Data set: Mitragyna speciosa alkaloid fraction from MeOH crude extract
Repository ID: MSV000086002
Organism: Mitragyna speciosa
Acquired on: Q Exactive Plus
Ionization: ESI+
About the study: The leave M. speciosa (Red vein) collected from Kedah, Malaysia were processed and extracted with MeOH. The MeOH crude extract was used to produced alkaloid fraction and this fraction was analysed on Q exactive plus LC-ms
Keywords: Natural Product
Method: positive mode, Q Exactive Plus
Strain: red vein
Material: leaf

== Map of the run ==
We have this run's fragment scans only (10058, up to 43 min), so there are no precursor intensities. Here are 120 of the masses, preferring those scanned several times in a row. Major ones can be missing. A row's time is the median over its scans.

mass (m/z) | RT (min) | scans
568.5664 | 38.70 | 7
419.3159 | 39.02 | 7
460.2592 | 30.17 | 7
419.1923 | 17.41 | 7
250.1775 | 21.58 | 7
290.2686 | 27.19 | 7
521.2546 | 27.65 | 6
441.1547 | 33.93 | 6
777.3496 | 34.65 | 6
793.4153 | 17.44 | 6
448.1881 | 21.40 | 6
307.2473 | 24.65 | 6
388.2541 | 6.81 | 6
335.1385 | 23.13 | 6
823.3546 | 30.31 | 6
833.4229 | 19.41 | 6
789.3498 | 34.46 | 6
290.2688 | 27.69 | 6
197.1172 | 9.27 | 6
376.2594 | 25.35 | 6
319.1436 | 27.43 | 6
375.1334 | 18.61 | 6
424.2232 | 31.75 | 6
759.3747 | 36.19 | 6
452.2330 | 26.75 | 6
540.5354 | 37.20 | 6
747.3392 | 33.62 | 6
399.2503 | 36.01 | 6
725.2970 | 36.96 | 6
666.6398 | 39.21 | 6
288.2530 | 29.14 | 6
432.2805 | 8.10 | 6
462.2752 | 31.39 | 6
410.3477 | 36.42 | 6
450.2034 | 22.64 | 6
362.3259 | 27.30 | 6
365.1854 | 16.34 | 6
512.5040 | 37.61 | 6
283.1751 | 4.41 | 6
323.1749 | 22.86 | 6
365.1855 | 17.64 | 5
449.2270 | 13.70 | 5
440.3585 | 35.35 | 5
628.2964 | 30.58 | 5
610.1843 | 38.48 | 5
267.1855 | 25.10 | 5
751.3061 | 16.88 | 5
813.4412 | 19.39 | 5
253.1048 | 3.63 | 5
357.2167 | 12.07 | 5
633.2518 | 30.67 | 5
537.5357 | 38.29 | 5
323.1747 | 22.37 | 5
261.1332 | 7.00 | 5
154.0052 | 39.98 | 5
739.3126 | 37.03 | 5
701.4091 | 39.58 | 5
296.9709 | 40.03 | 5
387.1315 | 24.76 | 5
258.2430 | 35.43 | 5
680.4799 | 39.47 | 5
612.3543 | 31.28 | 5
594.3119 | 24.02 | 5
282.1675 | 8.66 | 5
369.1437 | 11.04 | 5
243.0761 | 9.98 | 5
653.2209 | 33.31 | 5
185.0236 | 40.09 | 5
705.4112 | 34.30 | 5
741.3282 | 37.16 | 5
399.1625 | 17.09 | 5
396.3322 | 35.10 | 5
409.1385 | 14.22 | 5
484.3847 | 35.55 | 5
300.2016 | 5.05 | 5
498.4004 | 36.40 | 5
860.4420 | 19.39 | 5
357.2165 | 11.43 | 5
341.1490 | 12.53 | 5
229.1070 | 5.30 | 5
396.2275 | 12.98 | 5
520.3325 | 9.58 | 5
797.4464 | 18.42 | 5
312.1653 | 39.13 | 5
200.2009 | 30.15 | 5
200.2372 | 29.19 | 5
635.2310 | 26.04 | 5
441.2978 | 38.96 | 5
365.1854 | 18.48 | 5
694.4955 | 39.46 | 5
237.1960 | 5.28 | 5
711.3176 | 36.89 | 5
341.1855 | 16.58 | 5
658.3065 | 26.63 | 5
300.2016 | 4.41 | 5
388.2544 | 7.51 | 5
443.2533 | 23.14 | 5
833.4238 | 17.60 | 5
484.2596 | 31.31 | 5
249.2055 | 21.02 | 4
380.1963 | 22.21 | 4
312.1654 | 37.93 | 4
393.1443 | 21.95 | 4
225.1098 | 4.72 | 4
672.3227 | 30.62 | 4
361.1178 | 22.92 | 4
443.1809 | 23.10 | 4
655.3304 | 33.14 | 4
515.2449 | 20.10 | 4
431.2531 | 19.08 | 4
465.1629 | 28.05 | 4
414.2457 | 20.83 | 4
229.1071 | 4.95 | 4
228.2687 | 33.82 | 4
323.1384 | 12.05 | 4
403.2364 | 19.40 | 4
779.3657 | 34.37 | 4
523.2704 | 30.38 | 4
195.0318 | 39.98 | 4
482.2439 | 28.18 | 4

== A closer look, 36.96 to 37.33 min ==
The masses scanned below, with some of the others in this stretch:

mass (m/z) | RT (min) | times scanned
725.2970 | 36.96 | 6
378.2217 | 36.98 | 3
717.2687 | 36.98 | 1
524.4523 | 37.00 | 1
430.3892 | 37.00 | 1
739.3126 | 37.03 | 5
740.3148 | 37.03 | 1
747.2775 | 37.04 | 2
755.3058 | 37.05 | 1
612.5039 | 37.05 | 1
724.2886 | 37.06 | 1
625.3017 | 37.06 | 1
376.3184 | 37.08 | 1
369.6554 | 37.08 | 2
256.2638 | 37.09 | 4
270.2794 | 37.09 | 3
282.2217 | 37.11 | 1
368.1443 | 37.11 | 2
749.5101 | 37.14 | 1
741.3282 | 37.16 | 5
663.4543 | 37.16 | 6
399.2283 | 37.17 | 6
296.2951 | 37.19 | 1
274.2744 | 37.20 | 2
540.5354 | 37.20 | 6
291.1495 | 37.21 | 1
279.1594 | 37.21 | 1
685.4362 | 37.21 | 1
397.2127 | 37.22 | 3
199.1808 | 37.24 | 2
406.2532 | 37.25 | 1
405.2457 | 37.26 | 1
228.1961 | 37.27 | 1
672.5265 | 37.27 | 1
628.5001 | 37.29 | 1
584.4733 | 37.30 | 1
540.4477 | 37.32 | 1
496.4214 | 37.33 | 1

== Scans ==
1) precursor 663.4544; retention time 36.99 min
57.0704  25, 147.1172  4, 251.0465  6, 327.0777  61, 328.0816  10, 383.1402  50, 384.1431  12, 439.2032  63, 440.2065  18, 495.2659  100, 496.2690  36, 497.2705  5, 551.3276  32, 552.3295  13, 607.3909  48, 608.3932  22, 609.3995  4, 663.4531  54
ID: [M+H]+ of Tris(2,4-di-tert-butylphenyl)phosphate (C42H63O4P); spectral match. CC(C)(C)c1ccc(OP(=O)(Oc2ccc(C(C)(C)C)cc2C(C)(C)C)Oc2ccc(C(C)(C)C)cc2C(C)(C)C)c(C(C)(C)C)c1.
Annotated peaks:
- 327.0777 C18H16O4P+
- 383.1402 C22H24O4P+
- 439.2032 C26H32O4P+
- 495.2659 C30H40O4P+
- 551.3276 C34H48O4P+
- 607.3909 C38H56O4P+ (C4H8 lost)
- 663.4531 C42H64O4P+ (precursor)

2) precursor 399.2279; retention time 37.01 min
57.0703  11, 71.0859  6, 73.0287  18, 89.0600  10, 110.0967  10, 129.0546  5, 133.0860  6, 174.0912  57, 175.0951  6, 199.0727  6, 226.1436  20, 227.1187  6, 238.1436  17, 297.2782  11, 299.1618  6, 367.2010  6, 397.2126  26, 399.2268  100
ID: Mitragynine, CCC1CN2CCc3c([nH]c4cccc(OC)c34)C2CC1C(=COC)C(=O)OC or a close isomer (C23H30N2O4, [M+H]+). (p = 0.90).
Chance of each structure for C23H30N2O4 [M+H]+:
- Mitragynine, CCC1CN2CCc3c([nH]c4cccc(OC)c34)C2CC1C(=COC)C(=O)OC: 12%
- other: 88%
Annotated peaks:
- 57.0703 C4H9+
- 71.0859 C5H11+
- 73.0287 C3H5O2+
- 110.0967 C7H12N+
- 129.0546 C6H9O3+
- 174.0912 C11H12NO+
- 226.1436 C12H20NO3+
- 227.1187 C14H15N2O+
- 238.1436 C13H20NO3+
- 367.2010 C22H27N2O3+ (CH4O lost)
- 399.2268 C23H31N2O4+ (precursor)

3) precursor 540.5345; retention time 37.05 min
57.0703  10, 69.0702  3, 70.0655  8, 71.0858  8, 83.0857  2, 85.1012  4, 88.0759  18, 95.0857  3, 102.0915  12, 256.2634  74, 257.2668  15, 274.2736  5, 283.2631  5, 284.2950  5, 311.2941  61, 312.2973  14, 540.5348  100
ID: The ion is C34H70NO3+. (p = 0.98).
Chance of each structure for C34H69NO3 [M+H]+:
- 2-[dodecyl(2-hydroxyethyl)amino]ethyl octadecanoate, CCCCCCCCCCCCCCCCCC(=O)OCCN(CCO)CCCCCCCCCCCC: 14%
- other: 86%
Annotated peaks:
- 57.0703 C4H9+
- 70.0655 C4H8N+
- 71.0858 C5H11+
- 85.1012 C6H13+
- 88.0759 C4H10NO+
- 95.0857 C7H11+
- 102.0915 C5H12NO+
- 256.2634 C16H34NO+
- 274.2736 C16H36NO2+
- 283.2631 C18H35O2+
- 284.2950 C18H38NO+
- 311.2941 C20H39O2+
- 540.5348 C34H70NO3+ (precursor)

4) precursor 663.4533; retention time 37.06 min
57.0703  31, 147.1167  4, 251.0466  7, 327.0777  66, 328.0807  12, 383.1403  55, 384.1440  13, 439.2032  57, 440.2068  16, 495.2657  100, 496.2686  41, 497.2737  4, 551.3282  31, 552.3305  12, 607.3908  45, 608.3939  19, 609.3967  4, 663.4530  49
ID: Putatively Tris(2,4-di-tert-butylphenyl)phosphate (C42H63O4P, [M+H]+): CC(C)(C)c1ccc(OP(=O)(Oc2ccc(C(C)(C)C)cc2C(C)(C)C)Oc2ccc(C(C)(C)C)cc2C(C)(C)C)c(C(C)(C)C)c1.
Annotated peaks:
- 327.0777 C18H16O4P+
- 383.1403 C22H24O4P+
- 439.2032 C26H32O4P+
- 495.2657 C30H40O4P+
- 551.3282 C34H48O4P+
- 607.3908 C38H56O4P+ (C4H8 lost)
- 663.4530 C42H64O4P+ (precursor)

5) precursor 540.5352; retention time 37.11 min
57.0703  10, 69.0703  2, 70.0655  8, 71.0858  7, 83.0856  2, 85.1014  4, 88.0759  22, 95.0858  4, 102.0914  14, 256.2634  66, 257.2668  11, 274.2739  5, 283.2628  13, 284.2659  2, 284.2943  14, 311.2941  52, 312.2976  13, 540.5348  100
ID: The ion is C34H70NO3+. (p = 0.95).
Annotated peaks:
- 57.0703 C4H9+
- 70.0655 C4H8N+
- 71.0858 C5H11+
- 85.1014 C6H13+
- 88.0759 C4H10NO+
- 95.0858 C7H11+
- 102.0914 C5H12NO+
- 256.2634 C16H34NO+
- 274.2739 C16H36NO2+
- 283.2628 C18H35O2+
- 284.2943 C18H38NO+
- 311.2941 C20H39O2+
- 540.5348 C34H70NO3+ (precursor)

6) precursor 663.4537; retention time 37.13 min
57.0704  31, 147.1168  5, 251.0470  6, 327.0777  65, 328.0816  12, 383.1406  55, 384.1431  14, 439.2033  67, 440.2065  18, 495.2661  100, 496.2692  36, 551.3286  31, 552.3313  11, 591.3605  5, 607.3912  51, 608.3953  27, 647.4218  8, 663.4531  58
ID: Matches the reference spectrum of Tris(2,4-di-tert-butylphenyl)phosphate. Formula C42H63O4P, ion [M+H]+, structure CC(C)(C)c1ccc(OP(=O)(Oc2ccc(C(C)(C)C)cc2C(C)(C)C)Oc2ccc(C(C)(C)C)cc2C(C)(C)C)c(C(C)(C)C)c1.
Annotated peaks:
- 327.0777 C18H16O4P+
- 383.1406 C22H24O4P+
- 439.2033 C26H32O4P+
- 495.2661 C30H40O4P+
- 551.3286 C34H48O4P+
- 607.3912 C38H56O4P+ (C4H8 lost)
- 663.4531 C42H64O4P+ (precursor)

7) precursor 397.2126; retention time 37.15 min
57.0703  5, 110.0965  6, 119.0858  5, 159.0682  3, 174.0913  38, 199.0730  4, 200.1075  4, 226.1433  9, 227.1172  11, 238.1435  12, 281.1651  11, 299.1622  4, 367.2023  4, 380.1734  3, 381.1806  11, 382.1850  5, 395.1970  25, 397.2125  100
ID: C23H29N2O4+; most likely C23H28N2O4 as [M+H]+. No structure assigned. (p = 0.99).
Annotated peaks:
- 57.0703 C4H9+
- 110.0965 C7H12N+
- 119.0858 C9H11+
- 174.0913 C11H12NO+
- 200.1075 C13H14NO+
- 226.1433 C12H20NO3+
- 227.1172 C14H15N2O+
- 238.1435 C13H20NO3+
- 281.1651 C18H21N2O+
- 367.2023 C22H27N2O3+ (CH2O lost)
- 381.1806 C22H25N2O4+ (CH4 lost)
- 397.2125 C23H29N2O4+ (precursor)

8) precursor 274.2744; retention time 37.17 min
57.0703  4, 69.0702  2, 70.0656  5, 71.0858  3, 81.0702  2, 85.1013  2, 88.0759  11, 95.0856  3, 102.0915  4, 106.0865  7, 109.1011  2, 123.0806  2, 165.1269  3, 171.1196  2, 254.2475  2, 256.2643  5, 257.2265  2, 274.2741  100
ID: The ion is C16H36NO2+. (p = 1.00).
Annotated peaks:
- 57.0703 C4H9+
- 69.0702 C5H9+
- 71.0858 C5H11+
- 81.0702 C6H9+
- 85.1013 C6H13+
- 95.0856 C7H11+
- 109.1011 C8H13+
- 256.2643 C16H34NO+ (H2O lost)
- 274.2741 C16H36NO2+ (precursor)

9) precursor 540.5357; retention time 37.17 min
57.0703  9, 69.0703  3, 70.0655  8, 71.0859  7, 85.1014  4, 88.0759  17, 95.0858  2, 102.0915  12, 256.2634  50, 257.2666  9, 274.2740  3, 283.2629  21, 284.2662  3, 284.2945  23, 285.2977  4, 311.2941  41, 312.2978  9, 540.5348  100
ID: The ion is C34H70NO3+. (p = 0.99).
Annotated peaks:
- 57.0703 C4H9+
- 69.0703 C5H9+
- 70.0655 C4H8N+
- 71.0859 C5H11+
- 85.1014 C6H13+
- 88.0759 C4H10NO+
- 95.0858 C7H11+
- 102.0915 C5H12NO+
- 256.2634 C16H34NO+
- 274.2740 C16H36NO2+
- 283.2629 C18H35O2+
- 284.2945 C18H38NO+
- 311.2941 C20H39O2+
- 540.5348 C34H70NO3+ (precursor)

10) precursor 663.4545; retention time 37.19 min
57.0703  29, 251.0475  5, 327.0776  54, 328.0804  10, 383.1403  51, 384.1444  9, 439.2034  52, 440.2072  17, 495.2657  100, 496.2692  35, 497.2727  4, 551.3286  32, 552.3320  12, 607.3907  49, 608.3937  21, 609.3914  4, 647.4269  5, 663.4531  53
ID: Putatively Tris(2,4-di-tert-butylphenyl)phosphate (C42H63O4P, [M+H]+): CC(C)(C)c1ccc(OP(=O)(Oc2ccc(C(C)(C)C)cc2C(C)(C)C)Oc2ccc(C(C)(C)C)cc2C(C)(C)C)c(C(C)(C)C)c1.
Annotated peaks:
- 327.0776 C18H16O4P+
- 383.1403 C22H24O4P+
- 439.2034 C26H32O4P+
- 495.2657 C30H40O4P+
- 551.3286 C34H48O4P+
- 607.3907 C38H56O4P+ (C4H8 lost)
- 663.4531 C42H64O4P+ (precursor)

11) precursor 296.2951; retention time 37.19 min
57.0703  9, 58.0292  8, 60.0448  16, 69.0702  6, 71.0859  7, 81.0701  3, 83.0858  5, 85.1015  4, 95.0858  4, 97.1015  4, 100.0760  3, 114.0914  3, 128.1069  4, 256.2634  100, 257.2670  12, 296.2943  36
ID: The ion is C19H38NO+. (p = 0.99).
Annotated peaks:
- 57.0703 C4H9+
- 58.0292 C2H4NO+
- 60.0448 C2H6NO+
- 69.0702 C5H9+
- 71.0859 C5H11+
- 83.0858 C6H11+
- 256.2634 C16H34NO+ (C3H4 lost)
- 296.2943 C19H38NO+ (precursor)

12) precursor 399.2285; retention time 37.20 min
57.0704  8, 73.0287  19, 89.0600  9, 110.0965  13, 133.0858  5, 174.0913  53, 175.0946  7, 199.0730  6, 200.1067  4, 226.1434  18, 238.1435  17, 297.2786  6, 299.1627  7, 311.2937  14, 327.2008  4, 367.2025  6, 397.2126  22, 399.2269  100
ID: Mitragynine, CCC1CN2CCc3c([nH]c4cccc(OC)c34)C2CC1C(=COC)C(=O)OC or a close isomer (C23H30N2O4, [M+H]+). (p = 0.90).
Chance of each structure for C23H30N2O4 [M+H]+:
- Mitragynine, CCC1CN2CCc3c([nH]c4cccc(OC)c34)C2CC1C(=COC)C(=O)OC: 12%
- other: 88%
Annotated peaks:
- 57.0704 C4H9+
- 73.0287 C3H5O2+
- 110.0965 C7H12N+
- 174.0913 C11H12NO+
- 200.1067 C13H14NO+
- 226.1434 C12H20NO3+
- 238.1435 C13H20NO3+
- 299.1627 C19H23O3+
- 367.2025 C22H27N2O3+ (CH4O lost)
- 399.2269 C23H31N2O4+ (precursor)

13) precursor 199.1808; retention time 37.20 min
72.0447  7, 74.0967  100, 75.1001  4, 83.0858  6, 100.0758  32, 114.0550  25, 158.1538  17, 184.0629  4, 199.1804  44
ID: C11H23N2O+; most likely C11H22N2O as [M+H]+. No structure assigned. (p = 0.92).
Chance of each structure for C11H22N2O [M+H]+:
- 3-cyclohexyl-1,1-diethylurea, CCN(CC)C(=O)NC1CCCCC1: 20%
- other: 80%
Annotated peaks:
- 72.0447 C3H6NO+
- 74.0967 C4H12N+
- 83.0858 C6H11+
- 100.0758 C5H10NO+ (C6H13N lost)
- 158.1538 C9H20NO+ (C2H3N lost)
- 199.1804 C11H23N2O+ (precursor)

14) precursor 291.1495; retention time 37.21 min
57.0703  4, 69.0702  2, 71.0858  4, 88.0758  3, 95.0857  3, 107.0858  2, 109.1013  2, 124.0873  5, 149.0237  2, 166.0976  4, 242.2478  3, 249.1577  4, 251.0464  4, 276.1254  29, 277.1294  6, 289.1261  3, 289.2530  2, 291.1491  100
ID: Formula candidates: C19H19N2O+, score 0.42. Small ions: 109.1013 C8H13+, 107.0858 C8H11+, 95.0857 C7H11+, 88.0758 C4H10NO+, 71.0858 C5H11+, 69.0702 C5H9+, 57.0703 C4H9+.

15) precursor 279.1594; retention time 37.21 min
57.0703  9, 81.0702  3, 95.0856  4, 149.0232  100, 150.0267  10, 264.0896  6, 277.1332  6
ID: C16H23O4+; most likely C16H22O4 as [M+H]+. No structure assigned. (p = 0.96).
Annotated peaks:
- 57.0703 C4H9+
- 149.0232 C8H5O3+

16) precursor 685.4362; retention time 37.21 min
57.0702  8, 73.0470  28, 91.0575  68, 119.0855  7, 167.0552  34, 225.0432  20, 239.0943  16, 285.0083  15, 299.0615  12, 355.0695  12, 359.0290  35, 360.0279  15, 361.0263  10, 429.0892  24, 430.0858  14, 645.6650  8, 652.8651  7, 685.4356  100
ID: The ion is C42H63NaO4P+. Another ion of the same compound would help confirm this.

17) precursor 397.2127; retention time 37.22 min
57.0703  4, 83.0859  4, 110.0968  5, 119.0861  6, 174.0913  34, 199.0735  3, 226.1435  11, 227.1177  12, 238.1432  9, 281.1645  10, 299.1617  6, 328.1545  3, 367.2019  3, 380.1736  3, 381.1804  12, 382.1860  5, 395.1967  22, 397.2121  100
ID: C23H29N2O4+; most likely C23H28N2O4 as [M+H]+. No structure assigned. (p = 0.98).
Annotated peaks:
- 57.0703 C4H9+
- 83.0859 C6H11+
- 110.0968 C7H12N+
- 119.0861 C9H11+
- 174.0913 C11H12NO+
- 226.1435 C12H20NO3+
- 227.1177 C14H15N2O+
- 238.1432 C13H20NO3+
- 281.1645 C18H21N2O+
- 328.1545 C19H22NO4+ (C4H7N lost)
- 367.2019 C22H27N2O3+ (CH2O lost)
- 381.1804 C22H25N2O4+ (CH4 lost)
- 397.2121 C23H29N2O4+ (precursor)

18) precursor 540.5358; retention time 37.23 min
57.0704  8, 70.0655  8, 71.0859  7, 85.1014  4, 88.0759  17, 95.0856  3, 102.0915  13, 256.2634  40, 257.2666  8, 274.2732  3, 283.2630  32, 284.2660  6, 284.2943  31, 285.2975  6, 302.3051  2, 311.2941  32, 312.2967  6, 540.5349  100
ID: The ion is C34H70NO3+. (p = 0.99).
Annotated peaks:
- 57.0704 C4H9+
- 70.0655 C4H8N+
- 71.0859 C5H11+
- 85.1014 C6H13+
- 88.0759 C4H10NO+
- 95.0856 C7H11+
- 102.0915 C5H12NO+
- 256.2634 C16H34NO+
- 274.2732 C16H36NO2+
- 283.2630 C18H35O2+
- 284.2943 C18H38NO+
- 302.3051 C18H40NO2+
- 311.2941 C20H39O2+
- 540.5349 C34H70NO3+ (precursor)

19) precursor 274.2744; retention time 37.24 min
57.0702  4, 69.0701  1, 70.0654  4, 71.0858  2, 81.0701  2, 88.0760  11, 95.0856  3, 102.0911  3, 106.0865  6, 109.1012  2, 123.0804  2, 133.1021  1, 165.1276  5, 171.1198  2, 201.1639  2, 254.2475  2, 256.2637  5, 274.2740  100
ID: The ion is C16H36NO2+. (p = 1.00).
Annotated peaks:
- 57.0702 C4H9+
- 69.0701 C5H9+
- 71.0858 C5H11+
- 81.0701 C6H9+
- 95.0856 C7H11+
- 109.1012 C8H13+
- 256.2637 C16H34NO+ (H2O lost)
- 274.2740 C16H36NO2+ (precursor)

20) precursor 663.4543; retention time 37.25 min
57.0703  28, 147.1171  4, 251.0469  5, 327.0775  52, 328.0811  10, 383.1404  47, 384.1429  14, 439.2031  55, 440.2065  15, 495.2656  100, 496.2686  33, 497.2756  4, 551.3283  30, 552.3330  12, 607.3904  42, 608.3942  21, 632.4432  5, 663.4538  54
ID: Tris(2,4-di-tert-butylphenyl)phosphate, C42H63O4P, [M+H]+, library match (level 2). SMILES CC(C)(C)c1ccc(OP(=O)(Oc2ccc(C(C)(C)C)cc2C(C)(C)C)Oc2ccc(C(C)(C)C)cc2C(C)(C)C)c(C(C)(C)C)c1 A positional isomer or stereoisomer could give the same spectrum.
Annotated peaks:
- 327.0775 C18H16O4P+
- 383.1404 C22H24O4P+
- 439.2031 C26H32O4P+
- 495.2656 C30H40O4P+
- 551.3283 C34H48O4P+
- 607.3904 C38H56O4P+ (C4H8 lost)
- 663.4538 C42H64O4P+ (precursor)

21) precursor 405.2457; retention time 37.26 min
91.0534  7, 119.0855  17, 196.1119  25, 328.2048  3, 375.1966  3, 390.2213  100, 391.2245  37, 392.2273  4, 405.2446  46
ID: Small ions: 119.0855 C9H11+, 91.0534 C7H7+.

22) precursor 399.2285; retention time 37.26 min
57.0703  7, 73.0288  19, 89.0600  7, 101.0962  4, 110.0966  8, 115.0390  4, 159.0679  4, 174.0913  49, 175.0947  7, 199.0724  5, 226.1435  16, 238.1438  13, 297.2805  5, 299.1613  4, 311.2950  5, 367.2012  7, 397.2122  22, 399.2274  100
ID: Mitragynine, CCC1CN2CCc3c([nH]c4cccc(OC)c34)C2CC1C(=COC)C(=O)OC or a close isomer (C23H30N2O4, [M+H]+). (p = 0.90).
Chance of each structure for C23H30N2O4 [M+H]+:
- Mitragynine, CCC1CN2CCc3c([nH]c4cccc(OC)c34)C2CC1C(=COC)C(=O)OC: 12%
- other: 88%
Annotated peaks:
- 57.0703 C4H9+
- 73.0288 C3H5O2+
- 101.0962 C6H13O+
- 110.0966 C7H12N+
- 115.0390 C5H7O3+
- 174.0913 C11H12NO+
- 199.0724 C8H11N2O4+
- 226.1435 C12H20NO3+
- 238.1438 C13H20NO3+
- 367.2012 C22H27N2O3+ (CH4O lost)
- 399.2274 C23H31N2O4+ (precursor)

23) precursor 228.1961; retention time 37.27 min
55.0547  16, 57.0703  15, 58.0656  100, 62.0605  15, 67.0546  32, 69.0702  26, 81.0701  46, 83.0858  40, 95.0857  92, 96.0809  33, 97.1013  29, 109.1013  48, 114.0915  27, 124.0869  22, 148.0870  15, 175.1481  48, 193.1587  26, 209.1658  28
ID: The ion is C13H26NO2+. (p = 1.00).
Annotated peaks:
- 55.0547 C4H7+
- 57.0703 C4H9+
- 67.0546 C5H7+
- 69.0702 C5H9+
- 81.0701 C6H9+
- 83.0858 C6H11+
- 95.0857 C7H11+
- 97.1013 C7H13+
- 109.1013 C8H13+
- 175.1481 C13H19+ (2 H2O + NH3 lost)
- 193.1587 C13H21O+ (H2O + NH3 lost)

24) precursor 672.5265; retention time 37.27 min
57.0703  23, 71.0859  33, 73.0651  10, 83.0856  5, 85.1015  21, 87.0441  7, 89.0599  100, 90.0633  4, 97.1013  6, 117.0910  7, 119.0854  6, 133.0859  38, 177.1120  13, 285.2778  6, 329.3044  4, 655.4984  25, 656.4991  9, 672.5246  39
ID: Tentatively CCCCCCCCCCCCCCOCCOCCOCCOCCOCCOCCOCCOCCOCCOCCO or a related isomer (C34H70O11, [M+NH4]+). (p = 0.58). Class: Organooxygen compounds.
Annotated peaks:
- 57.0703 C4H9+
- 71.0859 C5H11+
- 73.0651 C4H9O+
- 83.0856 C6H11+
- 85.1015 C6H13+
- 87.0441 C4H7O2+
- 89.0599 C4H9O2+
- 97.1013 C7H13+
- 117.0910 C6H13O2+
- 119.0854 C9H11+
- 133.0859 C6H13O3+
- 177.1120 C8H17O4+
- 285.2778 C18H37O2+
- 329.3044 C20H41O3+
- 655.4984 C34H71O11+ (NH3 lost)
- 672.5246 C34H74NO11+ (precursor)

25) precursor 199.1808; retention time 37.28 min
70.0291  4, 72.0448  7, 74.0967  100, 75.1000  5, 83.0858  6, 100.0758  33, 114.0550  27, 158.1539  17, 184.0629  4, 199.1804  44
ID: C11H23N2O+; most likely C11H22N2O as [M+H]+. No structure assigned. (p = 0.91).
Chance of each structure for C11H22N2O [M+H]+:
- 3-cyclohexyl-1,1-diethylurea, CCN(CC)C(=O)NC1CCCCC1: 20%
- other: 80%
Annotated peaks:
- 72.0448 C3H6NO+
- 74.0967 C4H12N+
- 83.0858 C6H11+
- 100.0758 C5H10NO+ (C6H13N lost)
- 158.1539 C9H20NO+ (C2H3N lost)
- 199.1804 C11H23N2O+ (precursor)

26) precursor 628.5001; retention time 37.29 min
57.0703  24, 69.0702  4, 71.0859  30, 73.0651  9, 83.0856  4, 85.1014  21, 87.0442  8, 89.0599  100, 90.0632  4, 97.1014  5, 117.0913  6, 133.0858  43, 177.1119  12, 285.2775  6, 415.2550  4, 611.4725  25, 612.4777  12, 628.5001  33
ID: C32H70NO10+; most likely C32H66O10 as [M+NH4]+. No structure assigned. (p = 0.98). Class: Organooxygen compounds.
Annotated peaks:
- 57.0703 C4H9+
- 69.0702 C5H9+
- 71.0859 C5H11+
- 73.0651 C4H9O+
- 85.1014 C6H13+
- 87.0442 C4H7O2+
- 89.0599 C4H9O2+
- 97.1014 C7H13+
- 117.0913 C6H13O2+
- 133.0858 C6H13O3+
- 177.1119 C8H17O4+
- 285.2775 C18H37O2+
- 611.4725 C32H67O10+ (NH3 lost)
- 628.5001 C32H70NO10+ (precursor)

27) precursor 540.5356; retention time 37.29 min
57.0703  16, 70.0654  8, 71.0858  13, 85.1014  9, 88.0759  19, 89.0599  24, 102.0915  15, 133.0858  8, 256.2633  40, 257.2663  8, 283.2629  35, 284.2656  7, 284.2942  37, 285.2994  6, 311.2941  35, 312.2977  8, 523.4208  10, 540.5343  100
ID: The ion is C34H70NO3+. (p = 0.99).
Annotated peaks:
- 57.0703 C4H9+
- 70.0654 C4H8N+
- 71.0858 C5H11+
- 85.1014 C6H13+
- 88.0759 C4H10NO+
- 102.0915 C5H12NO+
- 256.2633 C16H34NO+
- 283.2629 C18H35O2+
- 284.2942 C18H38NO+
- 311.2941 C20H39O2+
- 540.5343 C34H70NO3+ (precursor)

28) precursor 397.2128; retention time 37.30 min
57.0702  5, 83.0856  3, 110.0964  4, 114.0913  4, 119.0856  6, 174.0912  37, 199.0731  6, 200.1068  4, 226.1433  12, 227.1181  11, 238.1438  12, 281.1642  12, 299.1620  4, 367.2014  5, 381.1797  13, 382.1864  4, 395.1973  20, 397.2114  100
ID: C23H29N2O4+; most likely C23H28N2O4 as [M+H]+. No structure assigned. (p = 0.99).
Annotated peaks:
- 57.0702 C4H9+
- 83.0856 C6H11+
- 110.0964 C7H12N+
- 114.0913 C6H12NO+
- 119.0856 C9H11+
- 174.0912 C11H12NO+
- 200.1068 C13H14NO+
- 226.1433 C12H20NO3+
- 227.1181 C14H15N2O+
- 238.1438 C13H20NO3+
- 281.1642 C18H21N2O+
- 367.2014 C22H27N2O3+ (CH2O lost)
- 381.1797 C22H25N2O4+ (CH4 lost)
- 397.2114 C23H29N2O4+ (precursor)

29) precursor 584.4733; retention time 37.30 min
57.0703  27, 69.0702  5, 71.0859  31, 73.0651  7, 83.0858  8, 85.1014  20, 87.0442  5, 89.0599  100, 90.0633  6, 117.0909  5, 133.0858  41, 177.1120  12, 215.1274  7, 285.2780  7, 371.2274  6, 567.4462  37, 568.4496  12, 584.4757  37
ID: Tentatively CCCCCCCCCCCCCCOCCOCCOCCOCCOCCOCCOCCOCCO or a related isomer (C30H62O9, [M+NH4]+). (p = 0.52). Class: Organooxygen compounds.
Chance of each structure for C30H62O9 [M+NH4]+:
- CCCCCCCCCCCCCCOCCOCCOCCOCCOCCOCCOCCOCCO: 35%
- other: 65%
Annotated peaks:
- 57.0703 C4H9+
- 69.0702 C5H9+
- 71.0859 C5H11+
- 73.0651 C4H9O+
- 83.0858 C6H11+
- 85.1014 C6H13+
- 87.0442 C4H7O2+
- 89.0599 C4H9O2+
- 117.0909 C6H13O2+
- 133.0858 C6H13O3+
- 177.1120 C8H17O4+
- 215.1274 C11H19O4+
- 285.2780 C18H37O2+
- 371.2274 C16H35O9+
- 567.4462 C30H63O9+ (NH3 lost)
- 584.4757 C30H66NO9+ (precursor)

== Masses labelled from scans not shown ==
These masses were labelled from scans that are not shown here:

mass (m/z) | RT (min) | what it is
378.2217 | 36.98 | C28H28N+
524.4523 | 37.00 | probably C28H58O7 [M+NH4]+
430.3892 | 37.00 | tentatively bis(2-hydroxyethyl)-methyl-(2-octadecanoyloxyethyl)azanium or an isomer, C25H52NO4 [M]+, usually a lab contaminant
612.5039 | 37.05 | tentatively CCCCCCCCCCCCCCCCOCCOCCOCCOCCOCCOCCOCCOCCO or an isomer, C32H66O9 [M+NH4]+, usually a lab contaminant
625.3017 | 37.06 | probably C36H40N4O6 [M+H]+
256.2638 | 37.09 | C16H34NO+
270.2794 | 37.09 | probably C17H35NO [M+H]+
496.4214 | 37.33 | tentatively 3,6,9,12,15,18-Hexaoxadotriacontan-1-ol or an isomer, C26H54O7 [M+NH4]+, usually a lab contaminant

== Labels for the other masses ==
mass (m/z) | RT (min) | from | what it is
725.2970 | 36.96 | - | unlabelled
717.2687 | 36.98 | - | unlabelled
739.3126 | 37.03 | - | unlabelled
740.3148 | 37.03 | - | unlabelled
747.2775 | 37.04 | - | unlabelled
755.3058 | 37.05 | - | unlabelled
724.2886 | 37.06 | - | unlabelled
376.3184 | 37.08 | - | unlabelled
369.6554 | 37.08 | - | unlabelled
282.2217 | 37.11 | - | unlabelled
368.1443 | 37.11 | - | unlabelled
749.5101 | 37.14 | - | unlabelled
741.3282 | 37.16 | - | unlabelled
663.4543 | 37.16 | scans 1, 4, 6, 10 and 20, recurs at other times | putatively Tris(2,4-di-tert-butylphenyl)phosphate, C42H63O4P [M+H]+, usually a lab contaminant (perhaps background, or a peak's tail)
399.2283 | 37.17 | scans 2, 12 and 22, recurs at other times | Mitragynine or an isomer, C23H30N2O4 [M+H]+ (perhaps background, or a peak's tail)
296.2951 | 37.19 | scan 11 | C19H38NO+
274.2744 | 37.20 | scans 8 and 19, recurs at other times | C16H36NO2+ (perhaps background, or a peak's tail)
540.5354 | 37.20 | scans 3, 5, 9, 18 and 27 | C34H70NO3+
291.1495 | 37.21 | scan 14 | unlabelled
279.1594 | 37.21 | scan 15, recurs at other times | probably C16H22O4 [M+H]+ (perhaps background, or a peak's tail)
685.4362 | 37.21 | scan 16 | probably C42H63NaO4P+
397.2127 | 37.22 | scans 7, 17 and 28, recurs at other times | probably C23H28N2O4 [M+H]+ (perhaps background, or a peak's tail)
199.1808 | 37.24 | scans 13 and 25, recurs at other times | probably C11H22N2O [M+H]+ (perhaps background, or a peak's tail)
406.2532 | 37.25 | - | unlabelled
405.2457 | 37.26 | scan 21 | unlabelled
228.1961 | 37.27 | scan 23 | C13H26NO2+
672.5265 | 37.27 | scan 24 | tentatively CCCCCCCCCCCCCCOCCOCCOCCOCCOCCOCCOCCOCCOCCOCCO or an isomer, C34H70O11 [M+NH4]+, usually a lab contaminant
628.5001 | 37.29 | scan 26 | probably C32H66O10 [M+NH4]+
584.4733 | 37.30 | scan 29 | tentatively CCCCCCCCCCCCCCOCCOCCOCCOCCOCCOCCOCCOCCO or an isomer, C30H62O9 [M+NH4]+, usually a lab contaminant
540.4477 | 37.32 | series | probably an ethoxylated polymer, in a series 44.026 Da apart in neutral mass